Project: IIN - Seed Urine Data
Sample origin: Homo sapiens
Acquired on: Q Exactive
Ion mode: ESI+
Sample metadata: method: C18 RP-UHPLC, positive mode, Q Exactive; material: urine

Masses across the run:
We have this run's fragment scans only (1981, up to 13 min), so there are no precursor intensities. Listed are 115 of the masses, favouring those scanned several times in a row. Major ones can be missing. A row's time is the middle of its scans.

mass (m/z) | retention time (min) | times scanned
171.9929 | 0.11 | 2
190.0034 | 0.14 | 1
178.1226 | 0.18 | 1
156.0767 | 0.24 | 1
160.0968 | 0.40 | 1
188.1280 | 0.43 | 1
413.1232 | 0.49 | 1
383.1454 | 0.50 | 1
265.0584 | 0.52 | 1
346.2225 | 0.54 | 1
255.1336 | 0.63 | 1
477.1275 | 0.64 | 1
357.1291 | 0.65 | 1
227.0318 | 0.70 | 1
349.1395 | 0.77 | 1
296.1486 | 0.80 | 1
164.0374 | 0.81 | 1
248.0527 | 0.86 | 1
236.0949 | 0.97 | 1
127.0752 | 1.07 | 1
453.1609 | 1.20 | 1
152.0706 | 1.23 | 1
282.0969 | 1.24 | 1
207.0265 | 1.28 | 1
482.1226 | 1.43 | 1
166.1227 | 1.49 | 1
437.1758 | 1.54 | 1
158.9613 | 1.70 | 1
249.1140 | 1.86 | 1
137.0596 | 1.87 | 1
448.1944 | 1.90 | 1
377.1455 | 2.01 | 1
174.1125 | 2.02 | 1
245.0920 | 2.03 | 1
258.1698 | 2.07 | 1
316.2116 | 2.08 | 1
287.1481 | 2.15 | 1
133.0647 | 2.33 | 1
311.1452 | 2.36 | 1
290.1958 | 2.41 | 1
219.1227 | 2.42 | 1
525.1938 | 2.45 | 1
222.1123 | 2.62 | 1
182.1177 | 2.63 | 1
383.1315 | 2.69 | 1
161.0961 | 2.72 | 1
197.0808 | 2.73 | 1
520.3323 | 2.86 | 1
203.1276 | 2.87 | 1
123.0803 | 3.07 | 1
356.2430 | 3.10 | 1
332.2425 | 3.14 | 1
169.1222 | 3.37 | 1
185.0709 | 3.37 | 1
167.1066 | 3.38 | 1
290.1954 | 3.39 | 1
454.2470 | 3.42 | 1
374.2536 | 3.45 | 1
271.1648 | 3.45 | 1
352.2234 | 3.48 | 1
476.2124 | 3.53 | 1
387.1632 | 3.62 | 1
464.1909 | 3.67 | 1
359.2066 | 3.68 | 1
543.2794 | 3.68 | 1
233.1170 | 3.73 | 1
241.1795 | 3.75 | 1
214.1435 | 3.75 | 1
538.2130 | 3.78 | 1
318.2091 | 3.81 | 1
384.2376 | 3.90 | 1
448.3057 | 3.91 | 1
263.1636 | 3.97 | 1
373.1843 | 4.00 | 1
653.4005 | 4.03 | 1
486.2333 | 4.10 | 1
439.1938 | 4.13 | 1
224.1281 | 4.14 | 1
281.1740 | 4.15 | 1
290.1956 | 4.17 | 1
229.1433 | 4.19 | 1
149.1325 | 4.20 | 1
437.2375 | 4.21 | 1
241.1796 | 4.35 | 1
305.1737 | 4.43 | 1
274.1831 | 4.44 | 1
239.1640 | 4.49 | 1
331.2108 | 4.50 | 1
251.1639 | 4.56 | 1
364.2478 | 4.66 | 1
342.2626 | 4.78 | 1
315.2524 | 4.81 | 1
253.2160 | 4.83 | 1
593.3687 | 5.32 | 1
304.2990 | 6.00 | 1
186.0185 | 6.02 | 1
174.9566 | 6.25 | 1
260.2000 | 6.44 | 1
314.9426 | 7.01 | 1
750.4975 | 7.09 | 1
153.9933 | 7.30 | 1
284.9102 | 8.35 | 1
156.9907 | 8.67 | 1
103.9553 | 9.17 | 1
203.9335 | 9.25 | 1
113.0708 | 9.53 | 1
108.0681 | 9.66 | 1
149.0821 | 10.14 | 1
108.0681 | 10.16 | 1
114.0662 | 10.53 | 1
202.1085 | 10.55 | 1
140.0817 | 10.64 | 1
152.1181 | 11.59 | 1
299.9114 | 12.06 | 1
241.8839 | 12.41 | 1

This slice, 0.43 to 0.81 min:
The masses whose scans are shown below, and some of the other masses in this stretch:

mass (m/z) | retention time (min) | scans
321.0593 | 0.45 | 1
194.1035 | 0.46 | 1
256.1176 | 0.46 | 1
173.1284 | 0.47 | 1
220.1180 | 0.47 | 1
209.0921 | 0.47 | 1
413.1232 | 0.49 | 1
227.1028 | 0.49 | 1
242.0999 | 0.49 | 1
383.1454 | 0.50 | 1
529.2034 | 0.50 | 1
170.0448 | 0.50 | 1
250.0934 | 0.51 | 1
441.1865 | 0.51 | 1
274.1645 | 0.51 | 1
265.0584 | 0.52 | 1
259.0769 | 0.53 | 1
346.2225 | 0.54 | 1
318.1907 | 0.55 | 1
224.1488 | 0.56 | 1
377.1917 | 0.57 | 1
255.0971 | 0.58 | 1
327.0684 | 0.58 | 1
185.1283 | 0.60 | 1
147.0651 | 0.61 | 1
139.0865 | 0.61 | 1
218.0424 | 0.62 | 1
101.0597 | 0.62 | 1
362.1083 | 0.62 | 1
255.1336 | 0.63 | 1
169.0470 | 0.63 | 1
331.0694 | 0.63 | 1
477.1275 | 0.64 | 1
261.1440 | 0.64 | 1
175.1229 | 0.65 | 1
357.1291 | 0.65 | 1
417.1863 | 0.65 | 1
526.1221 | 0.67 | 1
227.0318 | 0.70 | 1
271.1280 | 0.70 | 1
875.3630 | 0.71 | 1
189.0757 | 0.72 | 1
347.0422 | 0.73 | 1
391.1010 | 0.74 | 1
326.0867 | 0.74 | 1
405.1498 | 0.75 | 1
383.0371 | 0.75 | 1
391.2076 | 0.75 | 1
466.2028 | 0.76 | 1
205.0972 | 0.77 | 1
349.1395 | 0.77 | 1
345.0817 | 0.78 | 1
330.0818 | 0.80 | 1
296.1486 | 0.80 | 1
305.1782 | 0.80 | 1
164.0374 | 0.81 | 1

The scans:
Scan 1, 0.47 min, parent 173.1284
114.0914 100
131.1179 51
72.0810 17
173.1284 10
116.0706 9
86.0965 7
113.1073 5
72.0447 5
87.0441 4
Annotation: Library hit: N-(4-acetamidobutyl)acetamide; C8H16N2O2; [M+H]+; CC(=O)NCCCCNC(C)=O. Compound class: Organic acids and derivatives > Carboxylic acids and derivatives.
Peaks:
173.1284: C8H17N2O2+ precursor
131.1179: C6H15N2O+ loss of C2H2O
116.0706: C5H10NO2+ loss of C3H7N
114.0914: C6H12NO+ (*CCCCNC(C)=O)
113.1073: C6H13N2+ loss of C2H4O2
87.0441: C4H7O2+ loss of C4H10N2
86.0965: C5H12N+ loss of C3H5NO2
72.0810: C4H10N+ loss of C4H7NO2
72.0447: C3H6NO+ loss of C5H11NO

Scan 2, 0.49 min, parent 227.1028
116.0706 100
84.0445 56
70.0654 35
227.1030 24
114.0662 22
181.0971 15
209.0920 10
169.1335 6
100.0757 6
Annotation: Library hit: PyroGlu-Pro; C10H14N2O4; [M+H]+; O=C1CCC(C(=O)N2CCCC2C(=O)O)N1. Stereochemistry is not determined. (Carboxylic acids and derivatives).
Peaks:
227.1030: C10H15N2O4+ precursor
209.0920: C10H13N2O3+ loss of H2O
181.0971: C9H13N2O2+ loss of CH2O2
116.0706: C5H10NO2+ loss of C5H5NO2
84.0445: C4H6NO+ (*C1CCC(=O)N1)
70.0654: C4H8N+ pyrrolinium (proline/pyrrolidine immonium)

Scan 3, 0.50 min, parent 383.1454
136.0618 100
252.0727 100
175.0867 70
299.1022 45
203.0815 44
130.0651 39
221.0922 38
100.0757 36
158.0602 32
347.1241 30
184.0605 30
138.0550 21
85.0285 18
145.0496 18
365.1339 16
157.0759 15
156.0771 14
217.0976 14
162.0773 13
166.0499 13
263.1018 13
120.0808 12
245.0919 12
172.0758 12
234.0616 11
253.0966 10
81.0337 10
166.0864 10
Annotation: Best ion formula, uncertain: C17H23N2O8+.
Peaks:
365.1339: C17H21N2O7+ loss of H2O
347.1241: C17H19N2O6+ loss of 2 H2O
299.1022: C16H15N2O4+
263.1018: C13H15N2O4+ loss of C4H8O4
253.0966: C15H13N2O2+
245.0919: C13H13N2O3+ loss of C4H10O5
234.0616: C8H12NO7+ loss of C9H11NO
221.0922: C11H13N2O3+ loss of C6H10O5
217.0976: C12H13N2O2+ loss of C5H10O6
203.0815: C11H11N2O2+ loss of C6H12O6
184.0605: C8H10NO4+ loss of C9H13NO4
175.0867: C10H11N2O+
172.0758: C11H10NO+
166.0864: C9H12NO2+
166.0499: C8H8NO3+
158.0602: C10H8NO+
157.0759: C10H9N2+
145.0496: C6H9O4+
138.0550: C7H8NO2+
130.0651: C9H8N+
120.0808: C8H10N+
100.0757: C5H10NO+
85.0285: C4H5O2+
81.0337: C5H5O+

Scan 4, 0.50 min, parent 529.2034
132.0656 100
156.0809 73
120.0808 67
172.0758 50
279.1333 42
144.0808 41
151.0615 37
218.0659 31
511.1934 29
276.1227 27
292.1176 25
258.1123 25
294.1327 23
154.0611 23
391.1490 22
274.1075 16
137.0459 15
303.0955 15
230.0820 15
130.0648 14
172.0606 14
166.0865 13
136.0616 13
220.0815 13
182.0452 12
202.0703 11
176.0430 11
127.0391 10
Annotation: Neutral losses: H2O to 511.1934. Low-mass fragments fit 172.0606 C7H10NO4+, 166.0865 C9H12NO2+, 156.0809 C11H10N+, 154.0611 C6H8N3O2+, 151.0615 C6H7N4O+, 144.0808 C10H10N+, 137.0459 C5H5N4O+, 136.0616 C5H6N5+, 132.0656 C5H10NO3+, 130.0648 C9H8N+, 127.0391 C6H7O3+, 120.0808 C8H10N+. Often a marker: 120.0808 (phenylalanine immonium); isomers are possible. Candidate ion formulas, none certain: C24H29N6O8+ 0.23.

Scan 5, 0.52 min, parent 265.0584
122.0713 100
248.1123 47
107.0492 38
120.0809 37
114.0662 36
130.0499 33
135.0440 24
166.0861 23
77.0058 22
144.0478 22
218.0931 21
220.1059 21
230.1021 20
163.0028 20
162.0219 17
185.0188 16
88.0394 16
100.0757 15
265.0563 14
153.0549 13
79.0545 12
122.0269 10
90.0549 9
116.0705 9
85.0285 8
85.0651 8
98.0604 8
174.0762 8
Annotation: Elutes with scan 2, and the two masses fit one molecule, C10H14N2O4, as [M+H]+ there and [M+K]+ here. Without that clue: Low-mass fragments fit 174.0762 C7H12NO4+, 153.0549 C8H9O3+, 130.0499 C5H8NO3+, 122.0713 C6H8N3+, 116.0705 C5H10NO2+, 114.0662 C4H8N3O+, 107.0492 C7H7O+, 100.0757 C5H10NO+, 98.0604 C5H8NO+, 90.0549 C3H8NO2+, 88.0394 C3H6NO2+, 85.0651 C5H9O+, 85.0285 C4H5O2+, 79.0545 C6H7+.

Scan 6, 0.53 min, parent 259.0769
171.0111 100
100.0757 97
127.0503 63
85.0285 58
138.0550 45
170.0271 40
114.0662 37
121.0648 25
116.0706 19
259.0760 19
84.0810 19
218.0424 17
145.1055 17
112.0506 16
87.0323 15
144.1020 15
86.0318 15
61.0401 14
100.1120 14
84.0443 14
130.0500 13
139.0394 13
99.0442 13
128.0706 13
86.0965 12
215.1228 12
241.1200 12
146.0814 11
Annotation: Low-mass fragments fit 146.0814 C6H12NO3+, 139.0394 C7H7O3+, 121.0648 C8H9O+.

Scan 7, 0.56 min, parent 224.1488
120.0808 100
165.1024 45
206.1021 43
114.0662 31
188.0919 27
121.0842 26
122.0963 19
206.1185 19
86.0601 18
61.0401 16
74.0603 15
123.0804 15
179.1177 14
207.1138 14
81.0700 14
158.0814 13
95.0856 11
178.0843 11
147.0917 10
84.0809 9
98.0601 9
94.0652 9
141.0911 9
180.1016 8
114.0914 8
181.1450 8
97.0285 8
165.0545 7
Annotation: Low-mass fragments fit 165.1024 C9H13N2O+, 147.0917 C9H11N2+, 114.0662 C4H8N3O+, 84.0809 C5H10N+, 81.0700 C6H9+, 74.0603 C3H8NO+.

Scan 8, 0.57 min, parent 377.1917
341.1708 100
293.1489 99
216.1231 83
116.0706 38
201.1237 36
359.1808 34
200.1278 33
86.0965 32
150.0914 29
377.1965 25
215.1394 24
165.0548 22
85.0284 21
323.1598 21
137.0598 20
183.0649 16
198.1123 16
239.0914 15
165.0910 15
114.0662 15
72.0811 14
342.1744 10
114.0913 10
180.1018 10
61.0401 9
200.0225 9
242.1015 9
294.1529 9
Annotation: Likely formula C16H28N2O8 ([M+H]+, ion C16H29N2O8+). Class: Carboxylic acids and derivatives.
Peaks:
359.1808: C16H27N2O7+ loss of H2O
341.1708: C16H25N2O6+ loss of 2 H2O
323.1598: C16H23N2O5+ loss of 3 H2O
293.1489: C15H21N2O4+
242.1015: C11H16NO5+ loss of C5H13NO3
216.1231: C10H18NO4+ loss of C6H11NO4
215.1394: C10H19N2O3+ loss of C6H10O5
201.1237: C9H17N2O3+ loss of C7H12O5
200.1278: C10H18NO3+ loss of C6H11NO5
198.1123: C10H16NO3+ loss of C6H13NO5
183.0649: C9H11O4+ loss of C7H18N2O4
180.1018: C10H14NO2+ loss of C6H15NO6
165.0910: C10H13O2+
165.0548: C9H9O3+
150.0914: C9H12NO+
137.0598: C8H9O2+
116.0706: C5H10NO2+
114.0913: C6H12NO+
86.0965: C5H12N+
85.0284: C4H5O2+
72.0811: C4H10N+

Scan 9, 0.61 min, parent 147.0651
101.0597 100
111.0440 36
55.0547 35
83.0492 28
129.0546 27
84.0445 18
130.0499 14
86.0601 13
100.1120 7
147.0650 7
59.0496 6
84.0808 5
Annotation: [M+H]+ of C6H10O4, probably adipic acid, O=C(O)CCCCC(=O)O. Class: Fatty Acyls.
Ranked candidates for C6H10O4 [M+H]+:
adipic acid, O=C(O)CCCCC(=O)O: 81%
none of these: 19%
Peaks:
147.0650: C6H11O4+ precursor
129.0546: C6H9O3+ loss of H2O
111.0440: C6H7O2+ loss of 2 H2O
101.0597: C5H9O2+ loss of CH2O2
83.0492: C5H7O+ loss of CH2O2 + H2O
59.0496: C3H7O+ loss of C3H4O3
55.0547: C4H7+ loss of C2H4O4

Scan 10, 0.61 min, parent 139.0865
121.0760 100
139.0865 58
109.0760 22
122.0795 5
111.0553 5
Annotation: Likely formula C7H10N2O ([M+H]+, ion C7H11N2O+).
Ranked candidates for C7H10N2O [M+H]+:
2-(3-methylpyrazin-2-yl)ethanol, Cc1nccnc1CCO: 30%
2-(6-methylpyrazin-2-yl)ethanol, Cc1cncc(CCO)n1: 21%
2-(5-methylpyrazin-2-yl)ethanol, Cc1cnc(CCO)cn1: 5%
3-(2-methyl-1H-imidazol-5-yl)prop-2-en-1-ol, Cc1ncc(C=CCO)[nH]1: 3%
none of these: 41%
Peaks:
139.0865: C7H11N2O+ precursor
121.0760: C7H9N2+ loss of H2O
111.0553: C5H7N2O+ loss of C2H4
109.0760: C6H9N2+ loss of CH2O

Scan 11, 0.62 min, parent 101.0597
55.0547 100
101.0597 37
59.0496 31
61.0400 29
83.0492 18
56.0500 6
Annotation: Composition C5H9O2+; not identified further. May be an in-source fragment.
Peaks:
101.0597: C5H9O2+ precursor
83.0492: C5H7O+ loss of H2O
59.0496: C3H7O+ loss of C2H2O
55.0547: C4H7+ loss of CH2O2

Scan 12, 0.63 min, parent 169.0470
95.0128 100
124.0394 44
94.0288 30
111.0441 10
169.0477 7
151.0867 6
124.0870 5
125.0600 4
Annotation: Elutes with scan 9, and the two masses fit one molecule, C6H10O4, as [M+H]+ there and [M+Na]+ here. [M+Na]+ of C6H10O4, probably adipic acid, O=C(O)CCCCC(=O)O. Class: Fatty Acyls. Another ion of the same compound would help confirm this.
Peaks:
169.0477: C6H10NaO4+ precursor
111.0441: C6H7O2+
95.0128: C5H3O2+

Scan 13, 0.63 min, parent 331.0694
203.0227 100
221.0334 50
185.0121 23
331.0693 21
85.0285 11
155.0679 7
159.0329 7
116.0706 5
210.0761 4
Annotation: Neutral losses: C6H10O4 to 185.0121. Low-mass fragments fit 85.0285 C4H5O2+.

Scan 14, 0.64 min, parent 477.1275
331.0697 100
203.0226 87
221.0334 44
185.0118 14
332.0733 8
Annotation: Reads as metal adduct ion.

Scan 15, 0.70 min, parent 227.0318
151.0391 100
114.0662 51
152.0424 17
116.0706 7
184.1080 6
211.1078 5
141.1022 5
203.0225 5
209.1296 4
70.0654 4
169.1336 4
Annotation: Best ion formula, uncertain: C8H12KO5+. Another ion of the same compound would help confirm this.
Peaks:
151.0391: C8H7O3+

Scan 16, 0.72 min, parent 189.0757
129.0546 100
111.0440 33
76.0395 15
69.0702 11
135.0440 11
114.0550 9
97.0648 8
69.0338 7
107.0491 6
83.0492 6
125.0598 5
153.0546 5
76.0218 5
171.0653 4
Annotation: Composition C8H13O5+; not identified further.
Peaks:
171.0653: C8H11O4+ loss of H2O
153.0546: C8H9O3+ loss of 2 H2O
135.0440: C8H7O2+ loss of 3 H2O
129.0546: C6H9O3+ loss of C2H4O2
125.0598: C7H9O2+ loss of CH2O2 + H2O
111.0440: C6H7O2+ loss of C2H6O3
107.0491: C7H7O+
97.0648: C6H9O+ loss of C2H4O4
83.0492: C5H7O+ loss of C3H6O4
69.0702: C5H9+ loss of C3H4O5
69.0338: C4H5O+ loss of C4H8O4

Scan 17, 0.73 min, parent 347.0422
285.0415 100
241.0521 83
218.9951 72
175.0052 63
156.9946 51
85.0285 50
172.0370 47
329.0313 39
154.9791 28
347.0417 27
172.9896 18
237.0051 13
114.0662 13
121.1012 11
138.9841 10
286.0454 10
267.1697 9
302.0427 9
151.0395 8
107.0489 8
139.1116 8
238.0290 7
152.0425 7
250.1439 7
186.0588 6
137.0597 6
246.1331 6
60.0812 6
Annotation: Reads as metal adduct ion.

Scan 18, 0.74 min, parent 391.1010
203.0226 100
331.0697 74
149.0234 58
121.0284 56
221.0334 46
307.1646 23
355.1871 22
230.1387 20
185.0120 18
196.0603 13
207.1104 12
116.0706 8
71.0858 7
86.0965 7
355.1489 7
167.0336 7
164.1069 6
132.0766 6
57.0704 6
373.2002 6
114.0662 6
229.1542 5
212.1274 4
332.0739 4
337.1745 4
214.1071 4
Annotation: Low-mass fragments fit 164.1069 C10H14NO+, 116.0706 C5H10NO2+, 114.0662 C4H8N3O+, 86.0965 C5H12N+, 71.0858 C5H11+, 57.0704 C4H9+.

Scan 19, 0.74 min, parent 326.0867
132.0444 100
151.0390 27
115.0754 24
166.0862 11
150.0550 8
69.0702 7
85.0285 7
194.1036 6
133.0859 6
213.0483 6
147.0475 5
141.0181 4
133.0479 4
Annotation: Composition C14H16NO8+; not identified further.
Peaks:
166.0862: C9H12NO2+ loss of C5H4O6
151.0390: C8H7O3+ loss of C6H9NO5
150.0550: C8H8NO2+ loss of C6H8O6
141.0181: C6H5O4+ loss of C8H11NO4
132.0444: C8H6NO+ loss of C6H10O7
115.0754: C6H11O2+
85.0285: C4H5O2+
69.0702: C5H9+

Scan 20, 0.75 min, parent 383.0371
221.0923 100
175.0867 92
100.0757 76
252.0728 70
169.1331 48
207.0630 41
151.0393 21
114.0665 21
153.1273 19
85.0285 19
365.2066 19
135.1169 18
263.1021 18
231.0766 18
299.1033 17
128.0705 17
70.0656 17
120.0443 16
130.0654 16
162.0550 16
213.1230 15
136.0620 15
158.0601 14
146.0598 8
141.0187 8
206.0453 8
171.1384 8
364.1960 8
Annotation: Low-mass fragments fit 171.1384 C10H19O2+, 153.1273 C10H17O+, 141.0187 C6H5O4+, 136.0620 C5H6N5+, 135.1169 C10H15+, 130.0654 C9H8N+, 128.0705 C6H10NO2+, 114.0665 C4H8N3O+, 100.0757 C5H10NO+, 85.0285 C4H5O2+, 70.0656 C4H8N+. Often a marker: 130.0654 (indole methylene), 70.0656 (proline immonium); isomers are possible.

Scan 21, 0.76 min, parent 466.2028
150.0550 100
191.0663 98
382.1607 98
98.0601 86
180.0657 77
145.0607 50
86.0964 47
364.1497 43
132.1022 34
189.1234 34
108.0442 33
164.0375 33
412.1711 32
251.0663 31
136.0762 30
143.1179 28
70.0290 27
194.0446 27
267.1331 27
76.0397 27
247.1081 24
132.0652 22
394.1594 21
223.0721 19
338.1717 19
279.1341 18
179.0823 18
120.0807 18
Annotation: Likely formula C18H31N3O11 ([M+H]+, ion C18H32N3O11+). Class: Carboxylic acids and derivatives.
Peaks:
412.1711: C18H26N3O8+ loss of 3 H2O
394.1594: C18H24N3O7+
382.1607: C17H24N3O7+
364.1497: C17H22N3O6+
338.1717: C16H24N3O5+
267.1331: C13H19N2O4+ loss of C5H13NO7
251.0663: C11H11N2O5+
247.1081: C13H15N2O3+
223.0721: C10H11N2O4+
194.0446: C9H8NO4+
191.0663: C6H11N2O5+
189.1234: C8H17N2O3+
180.0657: C9H10NO3+
179.0823: C9H11N2O2+
150.0550: C8H8NO2+
145.0607: C5H9N2O3+
143.1179: C7H15N2O+
136.0762: C8H10NO+
132.1022: C6H14NO2+
132.0652: C5H10NO3+
120.0807: C8H10N+
108.0442: C6H6NO+
98.0601: C5H8NO+
86.0964: C5H12N+
76.0397: C2H6NO2+
70.0290: C3H4NO+

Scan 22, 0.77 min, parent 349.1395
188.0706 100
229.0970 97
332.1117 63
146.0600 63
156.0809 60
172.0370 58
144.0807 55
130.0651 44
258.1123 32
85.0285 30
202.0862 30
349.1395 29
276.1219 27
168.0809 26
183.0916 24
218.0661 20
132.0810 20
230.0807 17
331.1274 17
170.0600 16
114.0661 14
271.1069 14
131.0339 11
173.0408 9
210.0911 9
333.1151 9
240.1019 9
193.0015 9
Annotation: Likely formula C17H20N2O6 ([M+H]+, ion C17H21N2O6+).
Peaks:
349.1395: C17H21N2O6+ precursor
332.1117: C17H18NO6+ loss of NH3
271.1069: C15H15N2O3+ loss of C2H6O3
258.1123: C15H16NO3+ loss of C2H5NO3
240.1019: C15H14NO2+ loss of C2H7NO4
230.0807: C13H12NO3+ loss of C4H9NO3
229.0970: C13H13N2O2+ loss of C4H8O4
218.0661: C8H12NO6+ loss of C9H9N
210.0911: C14H12NO+ loss of C3H9NO5
202.0862: C12H12NO2+ loss of C5H9NO4
188.0706: C11H10NO2+ loss of C6H11NO4
183.0916: C12H11N2+ loss of C5H10O6
172.0370: C7H8O5+•
170.0600: C11H8NO+ loss of C6H13NO5
168.0809: C12H10N+ loss of C5H11NO6
156.0809: C11H10N+ loss of C6H11NO6
146.0600: C9H8NO+
144.0807: C10H10N+
132.0810: C9H10N+
131.0339: C5H7O4+
130.0651: C9H8N+
85.0285: C4H5O2+

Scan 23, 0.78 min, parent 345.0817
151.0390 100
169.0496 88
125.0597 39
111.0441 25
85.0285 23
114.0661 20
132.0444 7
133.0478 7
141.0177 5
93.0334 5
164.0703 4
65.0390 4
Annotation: Likely formula C14H16O10 ([M+H]+, ion C14H17O10+).
Ranked candidates for C14H16O10 [M+H]+:
Vanillic acid glucuronide, COc1cc(C(=O)OC2OC(C(=O)O)C(O)C(O)C2O)ccc1O: 8%
Vanillic acid 4-O-glucuronide, COc1cc(C(=O)O)ccc1OC1OC(C(=O)O)C(O)C(O)C1O: 3%
none of these: 89%
Peaks:
169.0496: C8H9O4+ loss of C6H8O6
151.0390: C8H7O3+ loss of C6H10O7
141.0177: C6H5O4+
125.0597: C7H9O2+
111.0441: C6H7O2+
93.0334: C6H5O+
85.0285: C4H5O2+
65.0390: C5H5+

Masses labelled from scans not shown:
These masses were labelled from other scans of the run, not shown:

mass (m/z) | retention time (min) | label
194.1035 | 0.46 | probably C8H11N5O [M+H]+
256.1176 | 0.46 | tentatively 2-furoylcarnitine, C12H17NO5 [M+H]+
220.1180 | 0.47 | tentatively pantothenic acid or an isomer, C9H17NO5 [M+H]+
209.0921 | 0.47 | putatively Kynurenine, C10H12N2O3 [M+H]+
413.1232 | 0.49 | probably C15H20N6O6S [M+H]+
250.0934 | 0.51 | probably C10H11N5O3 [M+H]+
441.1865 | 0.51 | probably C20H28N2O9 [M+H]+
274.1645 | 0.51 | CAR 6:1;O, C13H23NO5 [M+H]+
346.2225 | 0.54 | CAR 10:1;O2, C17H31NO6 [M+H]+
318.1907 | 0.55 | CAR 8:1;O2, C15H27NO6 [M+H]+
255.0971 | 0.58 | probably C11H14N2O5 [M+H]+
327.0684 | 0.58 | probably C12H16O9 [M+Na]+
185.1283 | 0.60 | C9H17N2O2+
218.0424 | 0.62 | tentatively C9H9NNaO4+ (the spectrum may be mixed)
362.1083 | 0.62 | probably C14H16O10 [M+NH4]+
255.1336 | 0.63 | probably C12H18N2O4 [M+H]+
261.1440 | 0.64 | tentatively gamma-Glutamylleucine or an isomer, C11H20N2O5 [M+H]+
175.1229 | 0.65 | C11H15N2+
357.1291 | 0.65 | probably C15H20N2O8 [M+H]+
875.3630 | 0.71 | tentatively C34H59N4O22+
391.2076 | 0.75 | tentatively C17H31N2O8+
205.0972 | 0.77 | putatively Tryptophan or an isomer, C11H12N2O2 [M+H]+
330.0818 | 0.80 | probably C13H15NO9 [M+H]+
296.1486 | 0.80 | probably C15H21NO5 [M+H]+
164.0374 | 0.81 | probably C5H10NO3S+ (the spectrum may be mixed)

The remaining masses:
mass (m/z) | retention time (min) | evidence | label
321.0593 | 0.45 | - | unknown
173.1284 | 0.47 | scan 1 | putatively N-(4-acetamidobutyl)acetamide, C8H16N2O2 [M+H]+
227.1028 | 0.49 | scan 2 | putatively PyroGlu-Pro, C10H14N2O4 [M+H]+
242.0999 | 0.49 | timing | probably [M+Na]+ of the molecule that gives 220.1180 (tentatively pantothenic acid or an isomer)
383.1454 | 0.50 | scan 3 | tentatively C17H23N2O8+
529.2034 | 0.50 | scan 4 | unknown
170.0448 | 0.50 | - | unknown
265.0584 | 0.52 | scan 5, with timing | probably [M+K]+ of the molecule that gives 227.1028 (putatively PyroGlu-Pro)
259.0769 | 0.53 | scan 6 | unknown
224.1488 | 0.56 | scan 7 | unknown
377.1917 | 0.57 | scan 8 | probably C16H28N2O8 [M+H]+
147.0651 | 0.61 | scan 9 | likely adipic acid, C6H10O4 [M+H]+
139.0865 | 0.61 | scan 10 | probably C7H10N2O [M+H]+
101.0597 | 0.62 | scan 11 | C5H9O2+
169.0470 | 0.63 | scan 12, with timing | probably [M+Na]+ of the molecule that gives 147.0651 (likely adipic acid)
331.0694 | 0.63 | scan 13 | unknown
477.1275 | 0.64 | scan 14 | probably a metal adduct ion
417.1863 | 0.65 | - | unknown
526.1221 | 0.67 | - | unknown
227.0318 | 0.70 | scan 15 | tentatively C8H12KO5+
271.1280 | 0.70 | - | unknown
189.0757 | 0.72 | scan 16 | C8H13O5+
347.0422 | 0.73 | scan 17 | probably a metal adduct ion
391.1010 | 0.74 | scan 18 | unknown
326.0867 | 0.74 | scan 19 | C14H16NO8+
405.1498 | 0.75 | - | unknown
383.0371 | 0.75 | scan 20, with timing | probably [M+K]+ of the molecule that gives 345.0817 (C14H16O10)
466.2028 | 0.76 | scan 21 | probably C18H31N3O11 [M+H]+
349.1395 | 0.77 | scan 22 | probably C17H20N2O6 [M+H]+
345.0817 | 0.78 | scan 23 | probably C14H16O10 [M+H]+
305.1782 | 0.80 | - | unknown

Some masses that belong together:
- At 0.47 min, 2 masses probably come from one molecule, tentatively pantothenic acid or an isomer (C9H17NO5): 220.1180 [M+H]+ and 242.0999 [M+Na]+.
- At 0.49 min, 2 masses probably come from one molecule, putatively PyroGlu-Pro (C10H14N2O4): 227.1028 [M+H]+ and 265.0584 [M+K]+.
- At 0.61 min, 2 masses probably come from one molecule, likely adipic acid (C6H10O4): 147.0651 [M+H]+ and 169.0470 [M+Na]+.
- At 0.78 min, 2 masses probably come from one molecule, C14H16O10: 345.0817 [M+H]+ and 383.0371 [M+K]+.